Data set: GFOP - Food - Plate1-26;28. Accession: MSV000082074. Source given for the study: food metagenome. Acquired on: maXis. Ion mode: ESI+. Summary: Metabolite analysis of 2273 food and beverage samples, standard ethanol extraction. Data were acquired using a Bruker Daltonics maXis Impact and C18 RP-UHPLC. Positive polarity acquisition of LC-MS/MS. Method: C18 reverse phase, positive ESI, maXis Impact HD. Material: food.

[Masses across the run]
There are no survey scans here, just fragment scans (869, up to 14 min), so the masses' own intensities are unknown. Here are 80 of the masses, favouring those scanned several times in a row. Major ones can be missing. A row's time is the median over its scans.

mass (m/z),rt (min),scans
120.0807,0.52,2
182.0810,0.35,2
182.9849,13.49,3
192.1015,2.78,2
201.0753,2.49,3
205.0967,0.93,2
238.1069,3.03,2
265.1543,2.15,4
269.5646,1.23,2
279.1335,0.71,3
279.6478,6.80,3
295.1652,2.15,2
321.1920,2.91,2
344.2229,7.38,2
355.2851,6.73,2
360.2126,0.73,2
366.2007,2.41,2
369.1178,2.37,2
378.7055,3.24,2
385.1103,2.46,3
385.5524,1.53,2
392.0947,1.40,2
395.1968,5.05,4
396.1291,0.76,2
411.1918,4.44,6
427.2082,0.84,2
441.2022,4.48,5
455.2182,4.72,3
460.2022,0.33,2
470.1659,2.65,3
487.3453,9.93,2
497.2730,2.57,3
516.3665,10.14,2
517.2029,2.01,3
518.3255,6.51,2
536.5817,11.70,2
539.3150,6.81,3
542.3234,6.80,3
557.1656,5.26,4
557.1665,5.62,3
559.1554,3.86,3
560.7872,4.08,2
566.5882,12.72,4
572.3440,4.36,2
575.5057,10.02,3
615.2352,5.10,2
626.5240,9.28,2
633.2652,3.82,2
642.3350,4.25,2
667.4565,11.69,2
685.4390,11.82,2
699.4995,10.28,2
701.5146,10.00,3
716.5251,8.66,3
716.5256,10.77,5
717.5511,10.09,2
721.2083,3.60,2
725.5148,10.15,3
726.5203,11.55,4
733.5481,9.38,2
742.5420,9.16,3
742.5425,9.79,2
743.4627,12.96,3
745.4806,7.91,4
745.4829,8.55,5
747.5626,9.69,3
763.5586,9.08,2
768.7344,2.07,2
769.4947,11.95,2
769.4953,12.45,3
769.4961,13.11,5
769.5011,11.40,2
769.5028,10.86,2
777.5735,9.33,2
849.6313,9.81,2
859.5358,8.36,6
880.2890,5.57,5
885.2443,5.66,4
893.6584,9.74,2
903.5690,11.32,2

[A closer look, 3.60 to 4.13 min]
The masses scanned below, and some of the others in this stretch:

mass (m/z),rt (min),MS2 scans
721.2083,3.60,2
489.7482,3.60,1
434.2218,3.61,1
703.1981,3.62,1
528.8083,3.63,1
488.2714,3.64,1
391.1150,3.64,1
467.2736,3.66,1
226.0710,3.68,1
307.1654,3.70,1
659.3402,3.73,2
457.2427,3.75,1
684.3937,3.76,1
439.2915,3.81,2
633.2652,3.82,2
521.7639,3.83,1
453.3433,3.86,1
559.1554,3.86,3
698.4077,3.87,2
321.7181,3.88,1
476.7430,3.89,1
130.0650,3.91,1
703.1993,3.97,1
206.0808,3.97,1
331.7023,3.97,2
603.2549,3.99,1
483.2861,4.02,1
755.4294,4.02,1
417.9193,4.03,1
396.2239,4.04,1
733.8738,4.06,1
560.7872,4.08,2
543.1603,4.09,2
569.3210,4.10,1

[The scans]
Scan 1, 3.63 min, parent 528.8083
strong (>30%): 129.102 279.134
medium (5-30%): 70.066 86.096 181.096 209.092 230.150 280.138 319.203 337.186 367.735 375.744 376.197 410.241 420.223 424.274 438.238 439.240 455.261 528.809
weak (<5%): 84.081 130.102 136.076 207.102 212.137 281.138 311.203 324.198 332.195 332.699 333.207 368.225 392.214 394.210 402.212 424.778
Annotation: By mass alone: 86.096 C5H12N+, 70.066 C4H8N+.

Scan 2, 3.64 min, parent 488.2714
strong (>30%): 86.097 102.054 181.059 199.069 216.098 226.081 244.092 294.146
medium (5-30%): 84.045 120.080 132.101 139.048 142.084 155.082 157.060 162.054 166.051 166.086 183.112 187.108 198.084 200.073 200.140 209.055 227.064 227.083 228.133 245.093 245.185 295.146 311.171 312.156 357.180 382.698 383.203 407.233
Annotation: Ion C21H38N5O8+, likely [M+H]+ of C21H37N5O8; structure open. Likely class: Polypeptides.
Ranked candidates for C21H37N5O8 [M+H]+:
CC(C)CC(NC(=O)C(CC(C)C)NC(=O)C(CC(N)=O)NC(=O)C(N)CCC(=O)O)C(=O)O (in silico): 6%
CCC(C)C(NC(=O)C(CC(N)=O)NC(=O)C(N)CCC(=O)O)C(=O)NC(CC(C)C)C(=O)O (in silico): 5%
CCC(C)C(NC(=O)C(CC(C)C)NC(=O)C(CC(N)=O)NC(=O)C(N)CCC(=O)O)C(=O)O (in silico): 3%
not listed: 86%
Peak formulas, by exact mass:
84.045 = C4H6NO+
102.054 = C4H8NO2+
120.080 = C8H10N+
132.101 = C6H14NO2+
155.082 = C7H11N2O2+
157.060 = C6H9N2O3+
162.054 = C9H8NO2+
166.051 = C8H8NO3+
166.086 = C9H12NO2+
183.112 = C9H15N2O2+
187.108 = C8H15N2O3+
200.140 = C9H18N3O2+
209.055 = C9H9N2O4+
216.098 = C8H14N3O4+
226.081 = C9H12N3O4+
228.133 = C10H18N3O3+
244.092 = C9H14N3O5+
245.185 = C12H25N2O3+
295.146 = C18H19N2O2+
312.156 = C14H22N3O5+
357.180 = C20H25N2O4+

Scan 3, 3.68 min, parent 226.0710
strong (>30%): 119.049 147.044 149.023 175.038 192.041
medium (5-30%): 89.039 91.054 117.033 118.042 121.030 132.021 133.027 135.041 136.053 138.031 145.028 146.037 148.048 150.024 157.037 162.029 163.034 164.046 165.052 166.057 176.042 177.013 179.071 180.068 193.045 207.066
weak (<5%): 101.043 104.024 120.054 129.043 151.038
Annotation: Ion C10H12NO5+, likely [M+H]+ of C10H11NO5; structure open.
Ranked candidates for C10H11NO5 [M+H]+:
COc1cc(C=CC(=O)O)cc(ON)c1O (in silico): 11%
2,6-dimethoxy-4-[(E)-2-nitroethenyl]phenol, COc1cc(C=C[N+](=O)[O-])cc(OC)c1O: 3%
not listed: 86%
Peak formulas, by exact mass:
89.039 = C7H5+
91.054 = C7H7+
117.033 = C8H5O+
118.042 = C8H6O+•
119.049 = C8H7O+
145.028 = C9H5O2+
146.037 = C9H6O2+•
147.044 = C9H7O2+
149.023 = C8H5O3+
151.038 = C8H7O3+
157.037 = C6H7NO4+•
164.046 = C9H8O3+•
192.041 = C10H8O4+•

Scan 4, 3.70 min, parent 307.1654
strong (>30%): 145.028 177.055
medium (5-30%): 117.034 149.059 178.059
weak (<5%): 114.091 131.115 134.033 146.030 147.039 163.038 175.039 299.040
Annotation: N-(4-acetamidobutyl)-3-(4-hydroxy-3-methoxyphenyl)prop-2-enamide, C16H22N2O4, [M+H]+, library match (level 2). SMILES COc1cc(C=CC(=O)NCCCCNC(C)=O)ccc1O. Belongs to Phenylpropanoids and polyketides > Cinnamic acids and derivatives.
Peak formulas, by exact mass:
114.091 = C6H12NO+ from *CCCCNC(C)=O
117.034 = C8H5O+
145.028 = C9H5O2+
149.059 = C9H9O2+ from *C=Cc1ccc(O)c(OC)c1
177.055 = C10H9O3+ feruloyl acylium

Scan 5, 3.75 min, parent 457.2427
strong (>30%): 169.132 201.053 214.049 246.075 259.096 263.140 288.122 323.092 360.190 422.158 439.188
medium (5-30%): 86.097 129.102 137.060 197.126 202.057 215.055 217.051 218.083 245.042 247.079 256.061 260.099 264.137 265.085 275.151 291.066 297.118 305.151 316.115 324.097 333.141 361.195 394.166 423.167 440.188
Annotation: By mass alone: 86.097 C5H12N+. Often a marker: 86.097 (leucine or isoleucine immonium); isomers are possible.

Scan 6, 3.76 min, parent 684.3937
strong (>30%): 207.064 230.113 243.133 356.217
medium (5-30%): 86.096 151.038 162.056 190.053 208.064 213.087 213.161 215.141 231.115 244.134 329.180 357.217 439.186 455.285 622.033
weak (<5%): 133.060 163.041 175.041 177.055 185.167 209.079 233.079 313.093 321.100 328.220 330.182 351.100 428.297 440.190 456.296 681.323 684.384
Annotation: Ion C31H54N7O10+, likely [M+H]+ of C31H53N7O10; structure open. Likely class: Carboxylic acids and derivatives.
Peak formulas, by exact mass:
86.096 = C5H12N+
133.060 = C4H9N2O3+
207.064 = C11H11O4+
213.161 = C11H21N2O2+
215.141 = C13H17N3+•
244.134 = C15H18NO2+
357.217 = C21H29N2O3+
439.186 = C21H29NO9+•
684.384 = C31H54N7O10+ (precursor)

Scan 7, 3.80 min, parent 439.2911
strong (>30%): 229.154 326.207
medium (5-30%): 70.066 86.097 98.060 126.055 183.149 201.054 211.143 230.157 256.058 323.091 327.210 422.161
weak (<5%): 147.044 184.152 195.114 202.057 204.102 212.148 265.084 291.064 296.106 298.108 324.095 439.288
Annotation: Ion C22H39N4O5+, likely [M+H]+ of C22H38N4O5; structure open. Likely class: Polypeptides.
Ranked candidates for C22H38N4O5 [M+H]+:
CC(C)CC(N)C(=O)N1CCCC1C(=O)N1CCCC1C(=O)NC(CC(C)C)C(=O)O: 13%
CCC(C)C(N)C(=O)N1CCCC1C(=O)N1CCCC1C(=O)NC(CC(C)C)C(=O)O (in silico): 6%
CCC(C)C(N)C(=O)N1CCCC1C(=O)N1CCCC1C(=O)NC(C(=O)O)C(C)CC (in silico): 5%
CCC(C)C(NC(=O)C1CCCN1C(=O)C1CCCN1C(=O)C(N)CC(C)C)C(=O)O (in silico): 4%
not listed: 72%
Peak formulas, by exact mass:
86.097 = C5H12N+
98.060 = C5H8NO+
126.055 = C6H8NO2+
147.044 = C9H7O2+
183.149 = C10H19N2O+
195.114 = C10H15N2O2+
201.054 = C12H9O3+
211.143 = C11H19N2O2+
229.154 = C11H21N2O3+
326.207 = C16H28N3O4+
439.288 = C22H39N4O5+ (precursor)

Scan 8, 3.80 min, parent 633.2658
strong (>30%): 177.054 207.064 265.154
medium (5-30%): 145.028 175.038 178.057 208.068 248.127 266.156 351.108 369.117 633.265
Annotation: Ion C31H41N2O12+, likely [M+H]+ of C31H40N2O12; structure open.
Peak formulas, by exact mass:
145.028 = C9H5O2+
175.038 = C10H7O3+
177.054 = C10H9O3+
207.064 = C11H11O4+
248.127 = C14H18NO3+
265.154 = C14H21N2O3+
351.108 = C17H19O8+
369.117 = C17H21O9+
633.265 = C31H41N2O12+ (precursor)

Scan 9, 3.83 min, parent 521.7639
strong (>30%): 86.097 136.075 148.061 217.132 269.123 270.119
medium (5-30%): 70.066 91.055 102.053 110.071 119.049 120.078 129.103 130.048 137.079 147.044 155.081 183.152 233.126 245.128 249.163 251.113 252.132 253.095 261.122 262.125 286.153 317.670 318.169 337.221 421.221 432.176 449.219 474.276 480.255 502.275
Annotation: By mass alone: 129.103 C6H13N2O+, 91.055 C7H7+, 86.097 C5H12N+, 70.066 C4H8N+. Often a marker: 86.097 (leucine or isoleucine immonium), 70.066 (proline immonium); isomers are possible.

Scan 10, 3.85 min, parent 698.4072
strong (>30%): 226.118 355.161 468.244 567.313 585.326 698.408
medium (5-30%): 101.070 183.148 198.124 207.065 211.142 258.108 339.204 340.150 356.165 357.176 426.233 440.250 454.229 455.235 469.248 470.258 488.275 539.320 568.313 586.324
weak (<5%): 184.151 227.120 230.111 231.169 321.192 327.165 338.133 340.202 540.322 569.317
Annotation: Ion C32H56N7O10+, likely [M+H]+ of C32H55N7O10; structure open. Likely class: Carboxylic acids and derivatives.
Peak formulas, by exact mass:
101.070 = C4H9N2O+
198.124 = C9H16N3O2+
211.142 = C9H17N5O+•
226.118 = C10H16N3O3+
340.202 = C20H26N3O2+
454.229 = C20H32N5O7+
468.244 = C21H34N5O7+
488.275 = C26H38N3O6+
586.324 = C30H44N5O7+
698.408 = C32H56N7O10+ (precursor)

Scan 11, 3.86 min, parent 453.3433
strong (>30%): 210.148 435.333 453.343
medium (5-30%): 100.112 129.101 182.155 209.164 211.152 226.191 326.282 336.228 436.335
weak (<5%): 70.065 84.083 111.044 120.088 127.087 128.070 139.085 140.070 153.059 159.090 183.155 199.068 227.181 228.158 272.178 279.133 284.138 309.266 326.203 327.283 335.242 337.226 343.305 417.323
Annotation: Ion formula C24H45N4O4+; adduct and structure open. Likely class: Lactams.
Peak formulas, by exact mass:
70.065 = C4H8N+
100.112 = C6H14N+
111.044 = C6H7O2+
127.087 = C6H11N2O+
128.070 = C6H10NO2+
129.101 = C6H13N2O+
140.070 = C7H10NO2+
182.155 = C11H20NO+
209.164 = C12H21N2O+
210.148 = C12H20NO2+
226.191 = C12H24N3O+
335.242 = C18H31N4O2+
336.228 = C18H30N3O3+
337.226 = C19H31NO4+•
343.305 = C18H39N4O2+
417.323 = C24H41N4O2+
435.333 = C24H43N4O3+
453.343 = C24H45N4O4+ (precursor)

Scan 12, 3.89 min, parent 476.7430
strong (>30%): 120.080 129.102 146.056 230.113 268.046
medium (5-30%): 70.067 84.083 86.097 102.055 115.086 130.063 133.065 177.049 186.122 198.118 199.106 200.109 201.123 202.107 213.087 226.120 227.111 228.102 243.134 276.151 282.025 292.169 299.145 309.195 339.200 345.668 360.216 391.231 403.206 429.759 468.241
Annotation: By mass alone: 120.080 C8H10N+, 115.086 C5H11N2O+, 102.055 C4H8NO2+, 86.097 C5H12N+. Often a marker: 120.080 (phenylalanine immonium), 86.097 (leucine or isoleucine immonium); isomers are possible.

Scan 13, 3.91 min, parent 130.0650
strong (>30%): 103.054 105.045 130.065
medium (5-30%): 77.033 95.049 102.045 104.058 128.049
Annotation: Tentative composition C9H8N+. Possibly formed in the source.

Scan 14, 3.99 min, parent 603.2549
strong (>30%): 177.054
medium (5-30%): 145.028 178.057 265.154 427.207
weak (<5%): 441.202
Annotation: Ion C30H39N2O11+, likely [M+H]+ of C30H38N2O11; structure open.
Ranked candidates for C30H38N2O11 [M+H]+:
COc1cc(C=CC(=O)NCCCCNC(=O)C=Cc2ccc(OC3OC(CO)C(O)C(O)C3O)c(OC)c2)ccc1O (in silico): 16%
not listed: 84%
Peak formulas, by exact mass:
145.028 = C9H5O2+
177.054 = C10H9O3+
265.154 = C14H21N2O3+
427.207 = C20H31N2O8+

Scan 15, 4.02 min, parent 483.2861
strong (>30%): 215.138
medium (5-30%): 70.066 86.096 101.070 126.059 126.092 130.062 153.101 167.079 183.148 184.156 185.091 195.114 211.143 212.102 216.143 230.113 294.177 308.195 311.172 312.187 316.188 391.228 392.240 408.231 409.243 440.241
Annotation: By mass alone: 126.092 C7H12NO+, 101.070 C4H9N2O+, 86.096 C5H12N+, 70.066 C4H8N+. Often a marker: 86.096 (leucine or isoleucine immonium); isomers are possible.

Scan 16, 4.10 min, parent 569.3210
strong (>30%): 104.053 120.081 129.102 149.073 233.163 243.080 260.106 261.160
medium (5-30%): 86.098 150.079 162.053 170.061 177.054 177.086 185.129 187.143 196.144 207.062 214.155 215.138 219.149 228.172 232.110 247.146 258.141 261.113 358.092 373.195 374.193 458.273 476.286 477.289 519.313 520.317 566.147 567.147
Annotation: By mass alone: 120.081 C8H10N+. Often a marker: 120.081 (phenylalanine immonium); isomers are possible.

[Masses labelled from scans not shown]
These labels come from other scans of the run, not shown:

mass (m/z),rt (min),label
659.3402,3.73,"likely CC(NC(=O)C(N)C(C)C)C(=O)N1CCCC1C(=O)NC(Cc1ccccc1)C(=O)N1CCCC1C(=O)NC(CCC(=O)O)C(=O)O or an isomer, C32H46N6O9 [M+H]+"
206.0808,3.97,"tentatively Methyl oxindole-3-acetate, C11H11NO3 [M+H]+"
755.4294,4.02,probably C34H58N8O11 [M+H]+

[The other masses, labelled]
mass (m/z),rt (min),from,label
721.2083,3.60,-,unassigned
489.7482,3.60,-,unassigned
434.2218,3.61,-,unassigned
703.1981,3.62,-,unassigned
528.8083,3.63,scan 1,unassigned
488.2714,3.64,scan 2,probably C21H37N5O8 [M+H]+
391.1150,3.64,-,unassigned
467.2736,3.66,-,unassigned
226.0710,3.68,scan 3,probably C10H11NO5 [M+H]+
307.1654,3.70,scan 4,"putatively N-(4-acetamidobutyl)-3-(4-hydroxy-3-methoxyphenyl)prop-2-enamide, C16H22N2O4 [M+H]+"
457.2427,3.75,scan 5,unassigned
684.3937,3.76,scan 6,probably C31H53N7O10 [M+H]+
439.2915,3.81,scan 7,probably C22H38N4O5 [M+H]+
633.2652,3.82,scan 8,probably C31H40N2O12 [M+H]+
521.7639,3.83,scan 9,unassigned
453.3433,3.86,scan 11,C24H45N4O4+
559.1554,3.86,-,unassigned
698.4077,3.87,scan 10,probably C32H55N7O10 [M+H]+
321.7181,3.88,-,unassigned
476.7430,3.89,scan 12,unassigned
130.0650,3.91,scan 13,tentatively C9H8N+
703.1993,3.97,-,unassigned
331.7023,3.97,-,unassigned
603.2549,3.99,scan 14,probably C30H38N2O11 [M+H]+
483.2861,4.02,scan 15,unassigned
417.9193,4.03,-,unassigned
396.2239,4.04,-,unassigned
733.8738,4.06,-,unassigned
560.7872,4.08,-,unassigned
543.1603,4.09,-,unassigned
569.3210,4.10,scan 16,unassigned